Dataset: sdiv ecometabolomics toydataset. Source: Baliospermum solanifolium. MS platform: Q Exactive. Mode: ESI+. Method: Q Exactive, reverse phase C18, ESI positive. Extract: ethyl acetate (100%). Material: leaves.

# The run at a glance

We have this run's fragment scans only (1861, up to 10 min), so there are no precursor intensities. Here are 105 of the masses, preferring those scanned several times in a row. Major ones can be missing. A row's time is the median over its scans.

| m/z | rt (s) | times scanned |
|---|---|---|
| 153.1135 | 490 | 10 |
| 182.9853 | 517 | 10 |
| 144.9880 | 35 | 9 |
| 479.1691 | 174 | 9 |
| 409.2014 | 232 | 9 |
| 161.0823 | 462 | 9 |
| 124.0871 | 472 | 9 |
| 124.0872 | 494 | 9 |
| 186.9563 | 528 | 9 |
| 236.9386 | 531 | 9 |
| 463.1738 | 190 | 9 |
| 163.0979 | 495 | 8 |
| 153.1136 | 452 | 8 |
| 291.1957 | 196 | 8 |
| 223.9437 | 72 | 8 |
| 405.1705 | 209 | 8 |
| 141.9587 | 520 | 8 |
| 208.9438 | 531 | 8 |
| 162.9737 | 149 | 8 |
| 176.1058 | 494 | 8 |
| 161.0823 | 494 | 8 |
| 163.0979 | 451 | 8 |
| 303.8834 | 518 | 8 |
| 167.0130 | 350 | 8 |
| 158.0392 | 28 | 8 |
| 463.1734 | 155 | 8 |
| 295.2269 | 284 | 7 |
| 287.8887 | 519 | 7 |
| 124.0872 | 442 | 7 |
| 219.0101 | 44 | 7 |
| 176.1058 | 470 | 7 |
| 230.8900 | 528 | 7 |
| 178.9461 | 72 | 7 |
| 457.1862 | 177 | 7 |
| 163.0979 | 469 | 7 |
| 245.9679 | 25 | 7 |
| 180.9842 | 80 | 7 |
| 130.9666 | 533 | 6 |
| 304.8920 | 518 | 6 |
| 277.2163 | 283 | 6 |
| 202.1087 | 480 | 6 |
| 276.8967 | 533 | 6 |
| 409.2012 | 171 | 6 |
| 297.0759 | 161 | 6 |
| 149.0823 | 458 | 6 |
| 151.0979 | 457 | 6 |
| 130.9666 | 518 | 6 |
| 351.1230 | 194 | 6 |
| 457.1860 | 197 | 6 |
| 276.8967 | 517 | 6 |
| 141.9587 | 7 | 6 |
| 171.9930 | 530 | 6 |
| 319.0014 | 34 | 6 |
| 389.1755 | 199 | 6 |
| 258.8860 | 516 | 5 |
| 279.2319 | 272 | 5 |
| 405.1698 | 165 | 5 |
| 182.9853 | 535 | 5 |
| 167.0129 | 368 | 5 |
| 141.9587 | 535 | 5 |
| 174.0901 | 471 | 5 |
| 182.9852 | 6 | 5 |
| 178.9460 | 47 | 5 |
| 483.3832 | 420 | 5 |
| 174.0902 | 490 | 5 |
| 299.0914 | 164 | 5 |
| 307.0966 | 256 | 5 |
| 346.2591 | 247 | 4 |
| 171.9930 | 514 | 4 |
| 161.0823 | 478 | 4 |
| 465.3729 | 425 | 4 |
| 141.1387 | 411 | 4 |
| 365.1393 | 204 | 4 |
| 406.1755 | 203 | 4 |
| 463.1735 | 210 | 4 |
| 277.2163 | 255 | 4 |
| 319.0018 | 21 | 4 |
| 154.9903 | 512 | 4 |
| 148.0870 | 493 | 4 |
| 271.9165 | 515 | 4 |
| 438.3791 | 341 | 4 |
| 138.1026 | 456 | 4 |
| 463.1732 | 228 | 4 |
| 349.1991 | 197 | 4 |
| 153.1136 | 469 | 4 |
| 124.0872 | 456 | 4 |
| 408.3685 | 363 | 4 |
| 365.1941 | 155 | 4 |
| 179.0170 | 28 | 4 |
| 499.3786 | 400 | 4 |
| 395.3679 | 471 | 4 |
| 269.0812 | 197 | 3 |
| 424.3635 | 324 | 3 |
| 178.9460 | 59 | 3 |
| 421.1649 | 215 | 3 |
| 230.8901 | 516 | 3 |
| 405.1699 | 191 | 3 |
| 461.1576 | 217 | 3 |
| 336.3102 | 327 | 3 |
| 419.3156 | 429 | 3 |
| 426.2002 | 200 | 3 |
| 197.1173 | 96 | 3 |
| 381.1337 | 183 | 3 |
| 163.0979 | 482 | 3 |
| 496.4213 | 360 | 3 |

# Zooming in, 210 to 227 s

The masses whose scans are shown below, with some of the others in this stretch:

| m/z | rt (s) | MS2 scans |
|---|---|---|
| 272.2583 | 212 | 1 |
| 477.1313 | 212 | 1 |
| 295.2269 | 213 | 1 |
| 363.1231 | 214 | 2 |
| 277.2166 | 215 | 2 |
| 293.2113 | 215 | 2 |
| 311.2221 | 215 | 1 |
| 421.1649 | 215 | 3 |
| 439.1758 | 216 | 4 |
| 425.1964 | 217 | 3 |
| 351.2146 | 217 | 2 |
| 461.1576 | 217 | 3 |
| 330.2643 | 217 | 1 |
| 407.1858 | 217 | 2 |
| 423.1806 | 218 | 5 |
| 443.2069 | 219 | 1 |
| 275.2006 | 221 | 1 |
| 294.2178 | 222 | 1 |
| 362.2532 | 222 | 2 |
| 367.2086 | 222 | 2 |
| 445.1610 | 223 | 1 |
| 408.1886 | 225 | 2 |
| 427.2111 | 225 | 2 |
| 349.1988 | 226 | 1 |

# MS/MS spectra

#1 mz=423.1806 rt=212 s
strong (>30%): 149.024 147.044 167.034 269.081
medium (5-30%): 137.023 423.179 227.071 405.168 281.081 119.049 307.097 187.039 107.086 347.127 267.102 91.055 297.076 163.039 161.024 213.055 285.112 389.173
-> The ion is C25H27O6+. Confidence 1.00.
Peak assignments: 423.179 = C25H27O6+ precursor; 307.097 = C19H15O4+; 297.076 = C17H13O5+; 285.112 = C17H17O4+; 281.081 = C17H13O4+; 269.081 = C16H13O4+; 267.102 = C17H15O3+; 227.071 = C14H11O3+; 213.055 = C13H9O3+; 187.039 = C11H7O3+; 167.034 = C8H7O4+; 163.039 = C9H7O3+; 161.024 = C9H5O3+; 149.024 = C8H5O3+; 147.044 = C9H7O2+; 137.023 = C7H5O3+; 119.049 = C8H7O+; 107.086 = C8H11+; 91.055 = C7H7+

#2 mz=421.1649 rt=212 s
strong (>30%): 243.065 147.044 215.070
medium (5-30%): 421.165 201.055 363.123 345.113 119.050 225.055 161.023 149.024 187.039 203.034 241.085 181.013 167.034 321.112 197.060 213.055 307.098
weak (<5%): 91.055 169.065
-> The ion is C25H25O6+. Confidence 0.96.
Peak assignments: 421.165 = C25H25O6+ precursor; 363.123 = C22H19O5+; 345.113 = C22H17O4+; 307.098 = C19H15O4+; 243.065 = C14H11O4+; 225.055 = C14H9O3+; 215.070 = C13H11O3+; 213.055 = C13H9O3+; 203.034 = C11H7O4+; 201.055 = C12H9O3+; 197.060 = C13H9O2+; 187.039 = C11H7O3+; 181.013 = C8H5O5+; 167.034 = C8H7O4+; 161.023 = C9H5O3+; 149.024 = C8H5O3+; 147.044 = C9H7O2+; 119.050 = C8H7O+

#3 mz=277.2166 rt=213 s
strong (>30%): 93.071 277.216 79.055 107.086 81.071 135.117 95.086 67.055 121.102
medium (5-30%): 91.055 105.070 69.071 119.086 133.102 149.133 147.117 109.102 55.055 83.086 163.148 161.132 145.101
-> The ion is C18H29O2+. Confidence 1.00.
Peak assignments: 277.216 = C18H29O2+ precursor; 163.148 = C12H19+; 161.132 = C12H17+; 149.133 = C11H17+; 147.117 = C11H15+; 145.101 = C11H13+; 135.117 = C10H15+; 133.102 = C10H13+; 121.102 = C9H13+; 119.086 = C9H11+; 109.102 = C8H13+; 107.086 = C8H11+; 105.070 = C8H9+; 95.086 = C7H11+; 93.071 = C7H9+; 91.055 = C7H7+; 83.086 = C6H11+; 81.071 = C6H9+; 79.055 = C6H7+; 69.071 = C5H9+; 67.055 = C5H7+; 55.055 = C4H7+

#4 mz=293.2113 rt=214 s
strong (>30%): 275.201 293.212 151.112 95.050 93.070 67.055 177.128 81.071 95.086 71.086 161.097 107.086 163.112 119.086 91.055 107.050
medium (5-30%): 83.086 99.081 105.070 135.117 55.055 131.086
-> The ion is C18H29O3+. Confidence 1.00.
Peak assignments: 293.212 = C18H29O3+ precursor; 275.201 = C18H27O2+; 177.128 = C12H17O+; 163.112 = C11H15O+; 161.097 = C11H13O+; 151.112 = C10H15O+; 135.117 = C10H15+; 131.086 = C10H11+; 119.086 = C9H11+; 107.086 = C8H11+; 107.050 = C7H7O+; 105.070 = C8H9+; 99.081 = C6H11O+; 95.086 = C7H11+; 95.050 = C6H7O+; 93.070 = C7H9+; 91.055 = C7H7+; 83.086 = C6H11+; 81.071 = C6H9+; 71.086 = C5H11+; 67.055 = C5H7+; 55.055 = C4H7+

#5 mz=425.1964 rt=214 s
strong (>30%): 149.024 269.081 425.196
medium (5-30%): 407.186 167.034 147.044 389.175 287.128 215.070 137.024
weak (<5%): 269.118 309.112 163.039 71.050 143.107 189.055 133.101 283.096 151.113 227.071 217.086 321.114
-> The ion is C25H29O6+. Confidence 1.00.
Peak assignments: 425.196 = C25H29O6+ precursor; 407.186 = C25H27O5+; 389.175 = C25H25O4+; 287.128 = C17H19O4+; 269.118 = C17H17O3+; 269.081 = C16H13O4+; 215.070 = C13H11O3+; 167.034 = C8H7O4+; 149.024 = C8H5O3+; 147.044 = C9H7O2+; 137.024 = C7H5O3+

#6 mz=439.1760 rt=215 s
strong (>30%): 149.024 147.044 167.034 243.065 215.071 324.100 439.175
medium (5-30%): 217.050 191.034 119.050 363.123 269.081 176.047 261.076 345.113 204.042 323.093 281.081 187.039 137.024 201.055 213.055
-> Likely formula C25H26O7 ([M+H]+, ion C25H27O7+). Confidence 0.80.
Peak assignments: 439.175 = C25H27O7+ precursor; 363.123 = C22H19O5+; 345.113 = C22H17O4+; 324.100 = C19H16O5+•; 323.093 = C19H15O5+; 281.081 = C17H13O4+; 243.065 = C14H11O4+; 217.050 = C12H9O4+; 215.071 = C13H11O3+; 213.055 = C13H9O3+; 204.042 = C11H8O4+•; 201.055 = C12H9O3+; 191.034 = C10H7O4+; 187.039 = C11H7O3+; 176.047 = C10H8O3+•; 167.034 = C8H7O4+; 149.024 = C8H5O3+; 147.044 = C9H7O2+; 137.024 = C7H5O3+; 119.050 = C8H7O+

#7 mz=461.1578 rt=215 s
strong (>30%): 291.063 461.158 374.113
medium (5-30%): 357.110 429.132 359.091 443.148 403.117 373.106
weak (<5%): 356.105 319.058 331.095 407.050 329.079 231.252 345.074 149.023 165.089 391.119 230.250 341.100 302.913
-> Best ion formula, uncertain: C25H26NaO7+. Confidence 0.73.
Peak assignments: 461.158 = C25H26NaO7+ precursor; 443.148 = C25H24NaO6+; 429.132 = C24H22NaO6+; 403.117 = C22H20NaO6+; 374.113 = C21H19NaO5+•; 373.106 = C21H18NaO5+; 359.091 = C20H16NaO5+; 357.110 = C21H18NaO4+; 291.063 = C16H12NaO4+

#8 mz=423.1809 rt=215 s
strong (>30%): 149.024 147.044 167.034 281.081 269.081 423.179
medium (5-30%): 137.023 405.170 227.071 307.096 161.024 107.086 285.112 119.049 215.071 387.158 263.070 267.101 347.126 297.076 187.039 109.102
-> The ion is C25H27O6+. Confidence 1.00.
Peak assignments: 423.179 = C25H27O6+ precursor; 405.170 = C25H25O5+; 297.076 = C17H13O5+; 285.112 = C17H17O4+; 281.081 = C17H13O4+; 269.081 = C16H13O4+; 263.070 = C17H11O3+; 227.071 = C14H11O3+; 215.071 = C13H11O3+; 187.039 = C11H7O3+; 167.034 = C8H7O4+; 161.024 = C9H5O3+; 149.024 = C8H5O3+; 147.044 = C9H7O2+; 137.023 = C7H5O3+; 119.049 = C8H7O+; 109.102 = C8H13+; 107.086 = C8H11+

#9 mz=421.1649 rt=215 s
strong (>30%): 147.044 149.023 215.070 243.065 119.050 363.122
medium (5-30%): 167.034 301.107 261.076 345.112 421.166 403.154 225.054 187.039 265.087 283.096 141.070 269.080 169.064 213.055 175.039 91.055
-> The ion is C25H25O6+. Confidence 0.96.
Peak assignments: 421.166 = C25H25O6+ precursor; 403.154 = C25H23O5+; 345.112 = C22H17O4+; 301.107 = C17H17O5+; 265.087 = C17H13O3+; 261.076 = C14H13O5+; 243.065 = C14H11O4+; 215.070 = C13H11O3+; 213.055 = C13H9O3+; 187.039 = C11H7O3+; 175.039 = C10H7O3+; 167.034 = C8H7O4+; 149.023 = C8H5O3+; 147.044 = C9H7O2+; 141.070 = C11H9+; 119.050 = C8H7O+; 91.055 = C7H7+

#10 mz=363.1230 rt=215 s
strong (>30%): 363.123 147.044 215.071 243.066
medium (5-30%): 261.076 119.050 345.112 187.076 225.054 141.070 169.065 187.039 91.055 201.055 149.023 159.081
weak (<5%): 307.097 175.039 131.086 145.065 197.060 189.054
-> Likely formula C22H18O5 ([M+H]+, ion C22H19O5+). Confidence 0.84.
Peak assignments: 363.123 = C22H19O5+ precursor; 345.112 = C22H17O4+; 307.097 = C19H15O4+; 261.076 = C14H13O5+; 243.066 = C14H11O4+; 215.071 = C13H11O3+; 201.055 = C12H9O3+; 187.076 = C12H11O2+; 187.039 = C11H7O3+; 175.039 = C10H7O3+; 169.065 = C12H9O+; 159.081 = C11H11O+; 149.023 = C8H5O3+; 147.044 = C9H7O2+; 145.065 = C10H9O+; 141.070 = C11H9+; 131.086 = C10H11+; 119.050 = C8H7O+; 91.055 = C7H7+

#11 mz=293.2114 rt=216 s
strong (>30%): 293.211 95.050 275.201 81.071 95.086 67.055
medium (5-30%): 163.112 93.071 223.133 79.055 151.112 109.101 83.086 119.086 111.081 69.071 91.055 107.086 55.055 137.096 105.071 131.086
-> The ion is C18H29O3+. Confidence 1.00.
Peak assignments: 293.211 = C18H29O3+ precursor; 275.201 = C18H27O2+; 223.133 = C13H19O3+; 163.112 = C11H15O+; 151.112 = C10H15O+; 137.096 = C9H13O+; 131.086 = C10H11+; 119.086 = C9H11+; 111.081 = C7H11O+; 109.101 = C8H13+; 107.086 = C8H11+; 105.071 = C8H9+; 95.086 = C7H11+; 95.050 = C6H7O+; 93.071 = C7H9+; 91.055 = C7H7+; 83.086 = C6H11+; 81.071 = C6H9+; 79.055 = C6H7+; 69.071 = C5H9+; 67.055 = C5H7+; 55.055 = C4H7+

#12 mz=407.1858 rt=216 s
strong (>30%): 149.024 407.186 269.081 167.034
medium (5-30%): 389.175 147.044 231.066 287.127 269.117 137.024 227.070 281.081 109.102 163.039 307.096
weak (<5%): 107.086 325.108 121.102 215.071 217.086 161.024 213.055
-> The ion is C25H27O5+. Confidence 1.00.
Peak assignments: 407.186 = C25H27O5+ precursor; 389.175 = C25H25O4+; 325.108 = C19H17O5+; 281.081 = C17H13O4+; 269.117 = C17H17O3+; 269.081 = C16H13O4+; 231.066 = C13H11O4+; 227.070 = C14H11O3+; 167.034 = C8H7O4+; 163.039 = C9H7O3+; 149.024 = C8H5O3+; 147.044 = C9H7O2+; 137.024 = C7H5O3+; 109.102 = C8H13+; 107.086 = C8H11+

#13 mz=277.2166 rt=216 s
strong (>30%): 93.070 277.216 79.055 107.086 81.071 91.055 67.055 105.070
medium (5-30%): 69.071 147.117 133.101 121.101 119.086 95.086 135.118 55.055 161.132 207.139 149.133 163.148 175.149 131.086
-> The ion is C18H29O2+. Confidence 1.00.
Peak assignments: 277.216 = C18H29O2+ precursor; 207.139 = C13H19O2+; 175.149 = C13H19+; 163.148 = C12H19+; 161.132 = C12H17+; 149.133 = C11H17+; 147.117 = C11H15+; 135.118 = C10H15+; 133.101 = C10H13+; 131.086 = C10H11+; 121.101 = C9H13+; 119.086 = C9H11+; 107.086 = C8H11+; 105.070 = C8H9+; 95.086 = C7H11+; 93.070 = C7H9+; 91.055 = C7H7+; 81.071 = C6H9+; 79.055 = C6H7+; 69.071 = C5H9+; 67.055 = C5H7+; 55.055 = C4H7+

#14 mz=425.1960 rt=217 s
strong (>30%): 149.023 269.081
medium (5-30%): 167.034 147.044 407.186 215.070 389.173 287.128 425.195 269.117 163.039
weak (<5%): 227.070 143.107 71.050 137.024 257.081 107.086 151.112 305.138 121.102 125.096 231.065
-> Likely formula C25H28O6 ([M+H]+, ion C25H29O6+). Confidence 0.91.
Peak assignments: 425.195 = C25H29O6+ precursor; 407.186 = C25H27O5+; 287.128 = C17H19O4+; 269.081 = C16H13O4+; 227.070 = C14H11O3+; 215.070 = C13H11O3+; 167.034 = C8H7O4+; 149.023 = C8H5O3+; 147.044 = C9H7O2+; 143.107 = C8H15O2+; 71.050 = C4H7O+
Possible structures for C25H28O6 [M+H]+ (probability): C=C(C)C1CCC(C)(C(O)Cc2c(O)ccc(C(=O)C=Cc3ccc(O)cc3)c2O)O1 (0.06); C=C(C)C(O)CCC1(C)Oc2ccc3c(c2CC1O)OC(c1ccc(O)cc1)CC3=O (in silico) (0.04); not listed (0.90)

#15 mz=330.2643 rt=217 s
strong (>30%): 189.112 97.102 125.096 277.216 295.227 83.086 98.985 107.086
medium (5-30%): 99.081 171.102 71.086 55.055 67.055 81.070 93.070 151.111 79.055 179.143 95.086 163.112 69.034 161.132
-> Likely formula C18H32O4 ([M+NH4]+, ion C18H36NO4+). Confidence 0.97.
Peak assignments: 295.227 = C18H31O3+; 277.216 = C18H29O2+; 189.112 = C9H17O4+; 179.143 = C12H19O+; 171.102 = C9H15O3+; 163.112 = C11H15O+; 125.096 = C8H13O+; 107.086 = C8H11+; 99.081 = C6H11O+; 97.102 = C7H13+; 95.086 = C7H11+; 93.070 = C7H9+; 83.086 = C6H11+; 81.070 = C6H9+; 79.055 = C6H7+; 71.086 = C5H11+; 69.034 = C4H5O+; 67.055 = C5H7+; 55.055 = C4H7+

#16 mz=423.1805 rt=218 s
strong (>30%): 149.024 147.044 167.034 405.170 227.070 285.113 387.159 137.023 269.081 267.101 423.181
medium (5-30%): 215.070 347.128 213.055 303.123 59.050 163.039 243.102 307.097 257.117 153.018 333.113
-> The ion is C25H27O6+. Confidence 1.00.
Peak assignments: 423.181 = C25H27O6+ precursor; 405.170 = C25H25O5+; 387.159 = C25H23O4+; 347.128 = C22H19O4+; 333.113 = C21H17O4+; 307.097 = C19H15O4+; 303.123 = C17H19O5+; 285.113 = C17H17O4+; 269.081 = C16H13O4+; 257.117 = C16H17O3+; 243.102 = C15H15O3+; 227.070 = C14H11O3+; 215.070 = C13H11O3+; 213.055 = C13H9O3+; 167.034 = C8H7O4+; 163.039 = C9H7O3+; 153.018 = C7H5O4+; 149.024 = C8H5O3+; 147.044 = C9H7O2+; 137.023 = C7H5O3+; 59.050 = C3H7O+

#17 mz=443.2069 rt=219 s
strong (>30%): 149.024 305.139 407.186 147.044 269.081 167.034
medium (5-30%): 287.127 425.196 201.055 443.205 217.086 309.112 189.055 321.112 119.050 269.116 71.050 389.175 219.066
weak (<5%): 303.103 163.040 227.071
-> Likely formula C25H30O7 ([M+H]+, ion C25H31O7+). Confidence 0.99.
Peak assignments: 443.205 = C25H31O7+ precursor; 425.196 = C25H29O6+; 407.186 = C25H27O5+; 389.175 = C25H25O4+; 305.139 = C17H21O5+; 269.081 = C16H13O4+; 219.066 = C12H11O4+; 217.086 = C13H13O3+; 201.055 = C12H9O3+; 189.055 = C11H9O3+; 167.034 = C8H7O4+; 149.024 = C8H5O3+; 147.044 = C9H7O2+; 119.050 = C8H7O+; 71.050 = C4H7O+

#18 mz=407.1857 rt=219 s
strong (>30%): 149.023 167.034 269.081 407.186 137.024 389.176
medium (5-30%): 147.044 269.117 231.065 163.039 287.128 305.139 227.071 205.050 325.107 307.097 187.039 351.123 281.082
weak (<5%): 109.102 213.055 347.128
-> The ion is C25H27O5+. Confidence 1.00.
Peak assignments: 407.186 = C25H27O5+ precursor; 389.176 = C25H25O4+; 351.123 = C21H19O5+; 347.128 = C22H19O4+; 307.097 = C19H15O4+; 305.139 = C17H21O5+; 287.128 = C17H19O4+; 281.082 = C17H13O4+; 269.117 = C17H17O3+; 269.081 = C16H13O4+; 231.065 = C13H11O4+; 227.071 = C14H11O3+; 213.055 = C13H9O3+; 205.050 = C11H9O4+; 187.039 = C11H7O3+; 167.034 = C8H7O4+; 163.039 = C9H7O3+; 149.023 = C8H5O3+; 147.044 = C9H7O2+; 137.024 = C7H5O3+; 109.102 = C8H13+

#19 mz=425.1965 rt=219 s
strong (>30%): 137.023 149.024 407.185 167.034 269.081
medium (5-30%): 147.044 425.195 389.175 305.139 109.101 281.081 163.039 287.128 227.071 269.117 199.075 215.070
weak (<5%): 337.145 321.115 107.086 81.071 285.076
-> The ion is C25H29O6+. Confidence 1.00.
Peak assignments: 425.195 = C25H29O6+ precursor; 407.185 = C25H27O5+; 389.175 = C25H25O4+; 337.145 = C21H21O4+; 305.139 = C17H21O5+; 287.128 = C17H19O4+; 269.081 = C16H13O4+; 227.071 = C14H11O3+; 215.070 = C13H11O3+; 199.075 = C13H11O2+; 167.034 = C8H7O4+; 163.039 = C9H7O3+; 149.024 = C8H5O3+; 147.044 = C9H7O2+; 137.023 = C7H5O3+; 109.101 = C8H13+

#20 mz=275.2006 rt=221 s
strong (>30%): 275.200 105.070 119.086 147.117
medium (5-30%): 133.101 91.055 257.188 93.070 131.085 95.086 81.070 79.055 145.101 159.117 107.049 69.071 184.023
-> The ion is C18H27O2+. Confidence 1.00.
Peak assignments: 275.200 = C18H27O2+ precursor; 159.117 = C12H15+; 147.117 = C11H15+; 145.101 = C11H13+; 133.101 = C10H13+; 131.085 = C10H11+; 119.086 = C9H11+; 107.049 = C7H7O+; 105.070 = C8H9+; 95.086 = C7H11+; 93.070 = C7H9+; 91.055 = C7H7+; 81.070 = C6H9+; 79.055 = C6H7+; 69.071 = C5H9+

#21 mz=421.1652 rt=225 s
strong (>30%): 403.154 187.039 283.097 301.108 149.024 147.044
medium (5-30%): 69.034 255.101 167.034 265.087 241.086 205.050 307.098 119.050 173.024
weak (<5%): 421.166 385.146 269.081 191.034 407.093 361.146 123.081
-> The ion is C25H25O6+. Confidence 0.99.
Peak assignments: 421.166 = C25H25O6+ precursor; 403.154 = C25H23O5+; 307.098 = C19H15O4+; 301.108 = C17H17O5+; 283.097 = C17H15O4+; 265.087 = C17H13O3+; 241.086 = C15H13O3+; 205.050 = C11H9O4+; 187.039 = C11H7O3+; 167.034 = C8H7O4+; 149.024 = C8H5O3+; 147.044 = C9H7O2+; 119.050 = C8H7O+; 69.034 = C4H5O+

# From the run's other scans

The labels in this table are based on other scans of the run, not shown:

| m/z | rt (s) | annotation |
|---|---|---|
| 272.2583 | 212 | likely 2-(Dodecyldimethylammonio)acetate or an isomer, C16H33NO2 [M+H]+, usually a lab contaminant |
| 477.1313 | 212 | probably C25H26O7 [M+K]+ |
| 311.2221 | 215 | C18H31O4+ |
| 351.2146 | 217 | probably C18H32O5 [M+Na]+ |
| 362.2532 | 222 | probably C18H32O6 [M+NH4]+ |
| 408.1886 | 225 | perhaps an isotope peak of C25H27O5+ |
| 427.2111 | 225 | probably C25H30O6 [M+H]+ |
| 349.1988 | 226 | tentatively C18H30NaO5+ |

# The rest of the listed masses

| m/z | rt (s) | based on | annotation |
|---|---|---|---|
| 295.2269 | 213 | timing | probably [M+H-H2O]+ of the molecule that gives 330.2643 (C18H32O4) |
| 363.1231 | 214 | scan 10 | probably C22H18O5 [M+H]+ |
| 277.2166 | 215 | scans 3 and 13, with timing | probably [M+H-2H2O]+ of the molecule that gives 330.2643 (C18H32O4) |
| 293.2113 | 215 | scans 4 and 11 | C18H29O3+ |
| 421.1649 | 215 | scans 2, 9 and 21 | C25H25O6+ |
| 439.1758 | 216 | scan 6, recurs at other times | probably C25H26O7 [M+H]+ (perhaps background, or a peak's tail) |
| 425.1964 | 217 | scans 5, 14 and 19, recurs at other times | probably C25H28O6 [M+H]+ (perhaps background, or a peak's tail) |
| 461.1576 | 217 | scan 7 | tentatively C25H26NaO7+ |
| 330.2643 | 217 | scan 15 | probably C18H32O4 [M+NH4]+ |
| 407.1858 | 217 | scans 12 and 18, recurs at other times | C25H27O5+ (perhaps background, or a peak's tail) |
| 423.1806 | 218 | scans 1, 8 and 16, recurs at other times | C25H27O6+ (perhaps background, or a peak's tail) |
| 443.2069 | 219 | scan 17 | probably C25H30O7 [M+H]+ |
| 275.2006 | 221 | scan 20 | C18H27O2+ |
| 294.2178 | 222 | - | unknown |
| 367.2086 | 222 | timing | probably [M+Na]+ of the molecule that gives 362.2532 (C18H32O6) |
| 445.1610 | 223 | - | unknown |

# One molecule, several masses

- At 217 s, 3 masses probably come from one molecule, C18H32O4: 330.2643 [M+NH4]+, 295.2269 [M+H-H2O]+ and 277.2166 [M+H-2H2O]+.
- At 222 s, 2 masses probably come from one molecule, C18H32O6: 362.2532 [M+NH4]+ and 367.2086 [M+Na]+.